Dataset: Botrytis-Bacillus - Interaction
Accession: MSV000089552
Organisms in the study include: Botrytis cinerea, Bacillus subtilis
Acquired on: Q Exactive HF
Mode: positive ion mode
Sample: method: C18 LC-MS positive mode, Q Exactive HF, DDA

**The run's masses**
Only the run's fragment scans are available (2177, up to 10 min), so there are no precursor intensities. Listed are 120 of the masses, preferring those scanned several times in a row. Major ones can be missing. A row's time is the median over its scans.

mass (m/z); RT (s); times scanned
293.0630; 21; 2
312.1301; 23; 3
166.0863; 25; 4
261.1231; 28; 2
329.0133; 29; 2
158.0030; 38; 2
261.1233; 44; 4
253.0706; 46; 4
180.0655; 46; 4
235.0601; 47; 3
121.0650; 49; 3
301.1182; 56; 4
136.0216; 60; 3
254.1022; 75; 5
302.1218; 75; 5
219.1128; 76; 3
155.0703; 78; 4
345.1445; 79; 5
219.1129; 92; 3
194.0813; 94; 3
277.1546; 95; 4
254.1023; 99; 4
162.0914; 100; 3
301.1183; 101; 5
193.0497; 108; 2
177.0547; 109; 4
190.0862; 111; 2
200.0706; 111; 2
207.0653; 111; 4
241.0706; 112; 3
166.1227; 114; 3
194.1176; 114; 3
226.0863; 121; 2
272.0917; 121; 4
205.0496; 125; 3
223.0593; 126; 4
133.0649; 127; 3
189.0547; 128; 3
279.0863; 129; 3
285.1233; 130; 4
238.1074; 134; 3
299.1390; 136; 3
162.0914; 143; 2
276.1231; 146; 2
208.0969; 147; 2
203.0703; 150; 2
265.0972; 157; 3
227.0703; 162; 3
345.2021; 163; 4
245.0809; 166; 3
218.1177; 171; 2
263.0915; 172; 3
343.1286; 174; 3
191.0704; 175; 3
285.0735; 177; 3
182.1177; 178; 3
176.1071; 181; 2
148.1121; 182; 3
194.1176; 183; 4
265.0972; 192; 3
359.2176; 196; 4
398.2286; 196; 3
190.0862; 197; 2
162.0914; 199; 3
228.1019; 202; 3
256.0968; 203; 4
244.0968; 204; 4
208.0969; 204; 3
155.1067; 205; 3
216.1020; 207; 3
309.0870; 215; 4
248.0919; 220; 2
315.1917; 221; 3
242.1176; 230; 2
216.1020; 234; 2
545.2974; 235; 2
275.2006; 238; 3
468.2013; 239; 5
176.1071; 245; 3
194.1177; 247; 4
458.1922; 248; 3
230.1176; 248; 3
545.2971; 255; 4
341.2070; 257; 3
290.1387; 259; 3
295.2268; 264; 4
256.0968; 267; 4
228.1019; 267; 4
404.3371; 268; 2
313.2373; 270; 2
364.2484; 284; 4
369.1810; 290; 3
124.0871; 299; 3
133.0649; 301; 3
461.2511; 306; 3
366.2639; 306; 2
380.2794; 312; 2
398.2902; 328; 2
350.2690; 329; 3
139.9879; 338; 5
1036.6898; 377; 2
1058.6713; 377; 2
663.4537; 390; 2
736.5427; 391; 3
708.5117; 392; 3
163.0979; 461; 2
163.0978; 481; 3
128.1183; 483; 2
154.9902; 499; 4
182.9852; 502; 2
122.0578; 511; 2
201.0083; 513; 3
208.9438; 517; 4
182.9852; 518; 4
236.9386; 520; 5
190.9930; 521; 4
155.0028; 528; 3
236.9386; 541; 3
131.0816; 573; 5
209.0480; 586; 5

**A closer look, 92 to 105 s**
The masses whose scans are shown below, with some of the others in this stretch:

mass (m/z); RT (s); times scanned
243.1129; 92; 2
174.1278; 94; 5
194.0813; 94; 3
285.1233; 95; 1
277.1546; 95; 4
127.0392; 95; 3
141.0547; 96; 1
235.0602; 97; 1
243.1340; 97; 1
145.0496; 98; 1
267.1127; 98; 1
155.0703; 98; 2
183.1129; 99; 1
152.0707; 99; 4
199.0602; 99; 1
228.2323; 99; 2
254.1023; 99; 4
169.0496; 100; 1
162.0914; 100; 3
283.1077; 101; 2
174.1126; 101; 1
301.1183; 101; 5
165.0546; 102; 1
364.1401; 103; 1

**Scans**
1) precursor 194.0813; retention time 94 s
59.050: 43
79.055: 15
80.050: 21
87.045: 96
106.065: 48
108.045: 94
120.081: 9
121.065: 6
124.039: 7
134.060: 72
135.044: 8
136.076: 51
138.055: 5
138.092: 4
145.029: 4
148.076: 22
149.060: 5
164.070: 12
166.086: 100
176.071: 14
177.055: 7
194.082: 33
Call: Ion formula C10H12NO3+; adduct and structure open. (p = 0.99).
Annotated peaks: 194.082 precursor | 177.055 C10H9O3+ loss of NH3 | 176.071 C10H10NO2+ loss of H2O | 166.086 C9H12NO2+ loss of CO | 164.070 C9H10NO2+ loss of CH2O | 149.060 C9H9O2+ loss of CH3NO | 148.076 C9H10NO+ loss of CH2O2 | 138.055 C7H8NO2+ loss of C3H4O | 136.076 C8H10NO+ loss of C2H2O2 | 135.044 C8H7O2+ loss of C2H5NO | 134.060 C8H8NO+ loss of C2H4O2 | 124.039 C6H6NO2+ loss of C4H6O | 121.065 C8H9O+ loss of C2H3NO2 | 120.081 C8H10N+ loss of C2H2O3 | 108.045 C6H6NO+ loss of C4H6O2 | 106.065 C7H8N+ loss of C3H4O3 | 87.045 C4H7O2+ | 80.050 C5H6N+ | 79.055 C6H7+ | 59.050 C3H7O+

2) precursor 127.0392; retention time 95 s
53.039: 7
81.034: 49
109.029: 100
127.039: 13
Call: Ion formula C6H7O3+; adduct and structure open. May be an in-source fragment. (p = 1.00).
Annotated peaks: 127.039 precursor | 109.029 C6H5O2+ loss of H2O | 81.034 C5H5O+ loss of CH2O2 | 53.039 C4H5+ loss of C2H2O3

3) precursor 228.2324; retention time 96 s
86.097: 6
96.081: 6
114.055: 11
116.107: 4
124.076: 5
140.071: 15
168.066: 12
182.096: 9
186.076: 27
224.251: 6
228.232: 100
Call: Ion formula C14H30NO+; adduct and structure open. This scan alone may not settle the call.

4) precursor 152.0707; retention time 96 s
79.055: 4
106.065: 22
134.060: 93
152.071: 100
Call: Ion formula C8H10NO2+; adduct and structure open. (p = 1.00).
Annotated peaks: 152.071 precursor | 134.060 C8H8NO+ loss of H2O | 106.065 C7H8N+ loss of CH2O2 | 79.055 C6H7+ loss of C2H3NO2

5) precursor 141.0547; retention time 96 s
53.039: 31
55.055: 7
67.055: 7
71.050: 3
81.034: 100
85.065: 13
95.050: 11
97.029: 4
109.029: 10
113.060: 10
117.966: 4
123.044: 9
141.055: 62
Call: Ion formula C7H9O3+; adduct and structure open. (p = 1.00).
Annotated peaks: 141.055 precursor | 123.044 C7H7O2+ loss of H2O | 113.060 C6H9O2+ loss of CO | 109.029 C6H5O2+ loss of CH4O | 95.050 C6H7O+ loss of CH2O2 | 85.065 C5H9O+ loss of C2O2 | 81.034 C5H5O+ loss of C2H4O2 | 67.055 C5H7+ loss of C2H2O3 | 55.055 C4H7+ loss of C3H2O3 | 53.039 C4H5+ loss of C3H4O3

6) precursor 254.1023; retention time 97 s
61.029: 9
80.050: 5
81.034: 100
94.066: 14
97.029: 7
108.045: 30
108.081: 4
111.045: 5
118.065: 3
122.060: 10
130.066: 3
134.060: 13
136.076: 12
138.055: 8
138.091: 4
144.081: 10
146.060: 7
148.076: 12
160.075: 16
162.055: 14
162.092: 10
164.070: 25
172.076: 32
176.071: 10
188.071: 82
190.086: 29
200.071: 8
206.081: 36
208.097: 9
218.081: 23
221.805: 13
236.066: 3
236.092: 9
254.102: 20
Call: Ion C12H16NO5+, likely [M+H]+ of C12H15NO5; structure open. (p = 0.71).
Ranked candidates for C12H15NO5 [M+H]+: O=Cc1ccc2n1CC1(CC(O)C(CO)O1)OC2: 0.27 | O=Cc1ccc2n1CC1(CC(O)C(O)CO1)OC2: 0.15 | O=Cc1ccc2n1CC1(CC2)OC(O)C(CO)O1: 0.05 | something else: 0.53
Annotated peaks: 254.102 precursor | 236.092 C12H14NO4+ loss of H2O | 218.081 C12H12NO3+ loss of 2 H2O | 208.097 C11H14NO3+ loss of CH2O2 | 206.081 C11H12NO3+ loss of CH4O2 | 200.071 C12H10NO2+ loss of 3 H2O | 190.086 C11H12NO2+ loss of CH2O2 + H2O | 188.071 C11H10NO2+ | 176.071 C10H10NO2+ loss of C2H6O3 | 172.076 C11H10NO+ | 164.070 C9H10NO2+ loss of C3H6O3 | 162.092 C10H12NO+ loss of C2H4O4 | 162.055 C9H8NO2+ loss of C3H8O3 | 160.075 C10H10NO+ loss of C2H6O4 | 148.076 C9H10NO+ | 146.060 C9H8NO+ | 144.081 C10H10N+ | 138.055 C7H8NO2+ | 136.076 C8H10NO+ | 134.060 C8H8NO+ | 122.060 C7H8NO+ | 111.045 C6H7O2+ | 108.081 C7H10N+ | 108.045 C6H6NO+ | 97.029 C5H5O2+ | 94.066 C6H8N+ | 81.034 C5H5O+ | 80.050 C5H6N+ | 61.029 C2H5O2+

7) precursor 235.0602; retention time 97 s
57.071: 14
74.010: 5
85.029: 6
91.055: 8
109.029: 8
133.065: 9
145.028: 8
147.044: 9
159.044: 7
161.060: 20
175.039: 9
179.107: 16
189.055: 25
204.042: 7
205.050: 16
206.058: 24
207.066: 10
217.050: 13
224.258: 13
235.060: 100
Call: Ion C12H11O5+, likely [M+H]+ of C12H10O5; structure open. (p = 0.84).
Annotated peaks: 235.060 precursor | 217.050 C12H9O4+ loss of H2O | 207.066 C11H11O4+ loss of CO | 206.058 C11H10O4+• | 205.050 C11H9O4+ loss of CH2O | 204.042 C11H8O4+• | 189.055 C11H9O3+ loss of CH2O2 | 175.039 C10H7O3+ loss of C2H4O2 | 161.060 C10H9O2+ loss of C2H2O3 | 159.044 C10H7O2+ loss of C2H4O3 | 147.044 C9H7O2+ loss of C3H4O3 | 145.028 C9H5O2+ loss of C3H6O3 | 133.065 C9H9O+ | 109.029 C6H5O2+ | 91.055 C7H7+ | 85.029 C4H5O2+

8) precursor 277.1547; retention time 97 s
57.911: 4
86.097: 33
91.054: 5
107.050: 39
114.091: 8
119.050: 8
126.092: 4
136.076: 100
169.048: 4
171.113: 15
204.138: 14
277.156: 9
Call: [M+H]+ of Cyclo(Tyr-Leu) (C15H20N2O3); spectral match. c1cc(CC2NC(=O)C(CC(C)C)NC2=O)ccc1O A positional isomer or stereoisomer could give the same spectrum. Class: Organic acids and derivatives / Carboxylic acids and derivatives.
Annotated peaks: 277.156 precursor | 204.138 C13H18NO+ loss of C2H3NO2 | 171.113 C8H15N2O2+ | 136.076 C8H10NO+ | 126.092 C7H12NO+ | 119.050 C8H7O+ | 114.091 C6H12NO+ | 107.050 C7H7O+ | 91.054 C7H7+ | 86.097 C5H12N+

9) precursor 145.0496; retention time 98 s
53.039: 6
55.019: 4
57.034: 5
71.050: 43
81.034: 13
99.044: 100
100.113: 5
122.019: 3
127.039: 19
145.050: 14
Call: Ion formula C6H9O4+; adduct and structure open. May be an in-source fragment. (p = 1.00).
Annotated peaks: 145.050 precursor | 127.039 C6H7O3+ loss of H2O | 99.044 C5H7O2+ loss of CH2O2 | 81.034 C5H5O+ loss of CH2O2 + H2O | 71.050 C4H7O+ loss of C2H2O3 | 57.034 C3H5O+ loss of C3H4O3 | 53.039 C4H5+ loss of C2H4O4

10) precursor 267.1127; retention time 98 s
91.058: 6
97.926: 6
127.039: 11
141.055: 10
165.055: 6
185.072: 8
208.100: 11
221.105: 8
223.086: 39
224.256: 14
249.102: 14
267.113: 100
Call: Ion formula C16H15N2O2+; adduct and structure open. (p = 0.96).
Annotated peaks: 267.113 precursor | 249.102 C16H13N2O+ loss of H2O | 223.086 C14H11N2O+ loss of C2H4O | 208.100 C14H12N2+• | 185.072 C11H9N2O+ loss of C5H6O

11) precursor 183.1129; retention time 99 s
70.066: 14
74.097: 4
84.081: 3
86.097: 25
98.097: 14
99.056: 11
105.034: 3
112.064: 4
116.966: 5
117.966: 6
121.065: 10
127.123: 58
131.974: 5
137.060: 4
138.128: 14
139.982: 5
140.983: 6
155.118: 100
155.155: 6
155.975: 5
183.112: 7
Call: Ion formula C9H15N2O2+; adduct and structure open. (p = 0.97). Class: Carboxylic acids and derivatives.
Ranked candidates for C9H14N2O2 [M+H]+: Cyclo(dehydroala-Leu), C=C1NC(=O)C(CC(C)C)NC1=O: 0.22 | Cyclo-(dehydroAla-Ile), C=C1NC(=O)C(C(C)CC)NC1=O: 0.04 | something else: 0.74
Annotated peaks: 183.112 precursor | 155.118 C8H15N2O+ loss of CO | 127.123 C7H15N2+ loss of C2O2 | 121.065 C8H9O+ loss of CH6N2O | 99.056 C4H7N2O+ loss of C5H8O | 98.097 C6H12N+ loss of C3H3NO2 | 86.097 C5H12N+ loss of C4H3NO2 | 74.097 C4H12N+ | 70.066 C4H8N+

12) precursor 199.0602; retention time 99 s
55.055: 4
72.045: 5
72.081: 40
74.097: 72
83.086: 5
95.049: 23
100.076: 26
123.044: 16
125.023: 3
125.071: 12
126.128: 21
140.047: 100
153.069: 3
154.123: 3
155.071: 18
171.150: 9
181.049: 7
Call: Ion formula C9H11O5+; adduct and structure open. This scan alone may not settle the call.

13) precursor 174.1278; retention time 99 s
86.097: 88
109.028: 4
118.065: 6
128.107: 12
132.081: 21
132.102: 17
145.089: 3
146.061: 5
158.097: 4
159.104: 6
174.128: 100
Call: Ion formula C12H16N+; adduct and structure open. (p = 1.00).
Ranked candidates for C12H15N [M+H]+: 2,2,4-Trimethyl-1,2-dihydroquinoline, CC1=CC(C)(C)Nc2ccccc21: 0.35 | something else: 0.65
Annotated peaks: 174.128 precursor | 158.097 C11H12N+ loss of CH4 | 132.081 C9H10N+ loss of C3H6 | 118.065 C8H8N+ loss of C4H8 | 86.097 C5H12N+ loss of C7H4

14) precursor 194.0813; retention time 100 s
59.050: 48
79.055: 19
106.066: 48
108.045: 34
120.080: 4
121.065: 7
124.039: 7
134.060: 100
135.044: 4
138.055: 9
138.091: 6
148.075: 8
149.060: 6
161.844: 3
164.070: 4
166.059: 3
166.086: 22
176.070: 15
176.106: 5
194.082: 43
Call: Ion formula C10H12NO3+; adduct and structure open. (p = 0.99).
Annotated peaks: 194.082 precursor | 176.070 C10H10NO2+ loss of H2O | 166.086 C9H12NO2+ loss of CO | 149.060 C9H9O2+ loss of CH3NO | 148.075 C9H10NO+ loss of CH2O2 | 138.091 C8H12NO+ loss of C2O2 | 138.055 C7H8NO2+ loss of C3H4O | 134.060 C8H8NO+ loss of C2H4O2 | 124.039 C6H6NO2+ loss of C4H6O | 121.065 C8H9O+ loss of C2H3NO2 | 120.080 C8H10N+ loss of C2H2O3 | 108.045 C6H6NO+ loss of C4H6O2 | 106.066 C7H8N+ loss of C3H4O3 | 79.055 C6H7+ | 59.050 C3H7O+

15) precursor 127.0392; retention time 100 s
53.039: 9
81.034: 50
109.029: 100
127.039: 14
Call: Ion formula C6H7O3+; adduct and structure open. (p = 1.00).
Annotated peaks: 127.039 precursor | 109.029 C6H5O2+ loss of H2O | 81.034 C5H5O+ loss of CH2O2 | 53.039 C4H5+ loss of C2H2O3

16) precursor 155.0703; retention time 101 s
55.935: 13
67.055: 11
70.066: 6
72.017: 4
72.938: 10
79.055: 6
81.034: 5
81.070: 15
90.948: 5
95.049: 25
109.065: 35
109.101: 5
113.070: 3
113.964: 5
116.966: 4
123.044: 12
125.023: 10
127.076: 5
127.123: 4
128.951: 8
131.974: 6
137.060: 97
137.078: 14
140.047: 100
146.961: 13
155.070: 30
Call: Ion formula C8H11O3+; adduct and structure open. (p = 1.00).
Annotated peaks: 155.070 precursor | 140.047 C7H8O3+• | 137.060 C8H9O2+ loss of H2O | 127.076 C7H11O2+ loss of CO | 125.023 C6H5O3+ loss of C2H6 | 123.044 C7H7O2+ loss of CH4O | 109.065 C7H9O+ loss of CH2O2 | 95.049 C6H7O+ loss of C2H4O2 | 81.070 C6H9+ loss of C2H2O3 | 81.034 C5H5O+ loss of C3H6O2 | 79.055 C6H7+ loss of C2H4O3 | 67.055 C5H7+ loss of C3H4O3

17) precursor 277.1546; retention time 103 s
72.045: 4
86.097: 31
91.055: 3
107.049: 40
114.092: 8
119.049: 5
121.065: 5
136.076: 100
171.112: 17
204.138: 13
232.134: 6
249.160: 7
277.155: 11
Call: Level 2: Cyclo(Tyr-Leu) | C15H20N2O3 | [M+H]+ | CC(C)CC1NC(=O)C(Cc2ccc(O)cc2)NC1=O Isomers are not excluded. Class: Organic acids and derivatives > Carboxylic acids and derivatives.
Annotated peaks: 277.155 precursor | 249.160 C14H21N2O2+ loss of CO | 232.134 C14H18NO2+ loss of CH3NO | 204.138 C13H18NO+ loss of C2H3NO2 | 171.112 C8H15N2O2+ | 136.076 C8H10NO+ | 121.065 C8H9O+ | 119.049 C8H7O+ | 114.092 C6H12NO+ | 107.049 C7H7O+ | 91.055 C7H7+ | 86.097 C5H12N+ | 72.045 C3H6NO+

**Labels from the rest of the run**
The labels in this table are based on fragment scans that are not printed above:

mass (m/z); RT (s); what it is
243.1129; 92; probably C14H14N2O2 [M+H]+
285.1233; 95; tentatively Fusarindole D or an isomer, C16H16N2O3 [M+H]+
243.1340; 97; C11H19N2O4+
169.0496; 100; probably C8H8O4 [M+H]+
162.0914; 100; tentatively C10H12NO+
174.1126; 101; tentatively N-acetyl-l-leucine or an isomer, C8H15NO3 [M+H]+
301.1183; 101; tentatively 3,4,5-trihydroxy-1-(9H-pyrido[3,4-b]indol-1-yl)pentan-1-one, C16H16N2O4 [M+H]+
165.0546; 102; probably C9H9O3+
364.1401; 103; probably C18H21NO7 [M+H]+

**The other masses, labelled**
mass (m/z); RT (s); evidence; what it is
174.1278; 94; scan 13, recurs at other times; C12H16N+ (perhaps background, or a peak's tail)
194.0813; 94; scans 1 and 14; C10H12NO3+
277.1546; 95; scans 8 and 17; putatively Cyclo(Tyr-Leu) or an isomer, C15H20N2O3 [M+H]+
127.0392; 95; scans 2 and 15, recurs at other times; C6H7O3+ (perhaps background, or a peak's tail)
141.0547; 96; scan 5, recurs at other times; C7H9O3+ (perhaps background, or a peak's tail)
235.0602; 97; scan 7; probably C12H10O5 [M+H]+
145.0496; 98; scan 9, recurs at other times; C6H9O4+ (perhaps background, or a peak's tail)
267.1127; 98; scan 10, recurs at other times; C16H15N2O2+ (perhaps background, or a peak's tail)
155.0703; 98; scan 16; C8H11O3+
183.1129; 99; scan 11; C9H15N2O2+
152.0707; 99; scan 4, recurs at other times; C8H10NO2+ (perhaps background, or a peak's tail)
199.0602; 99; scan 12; probably C9H11O5+
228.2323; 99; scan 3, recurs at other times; probably C14H30NO+ (perhaps background, or a peak's tail)
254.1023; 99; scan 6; probably C12H15NO5 [M+H]+
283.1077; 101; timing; probably [M+H-H2O]+ of the molecule that gives 301.1183 (C16H16N2O4)

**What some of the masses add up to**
- At 101 s, 2 masses probably come from one molecule, tentatively 3,4,5-trihydroxy-1-(9H-pyrido[3,4-b]indol-1-yl)pentan-1-one (C16H16N2O4): 301.1183 [M+H]+ and 283.1077 [M+H-H2O]+.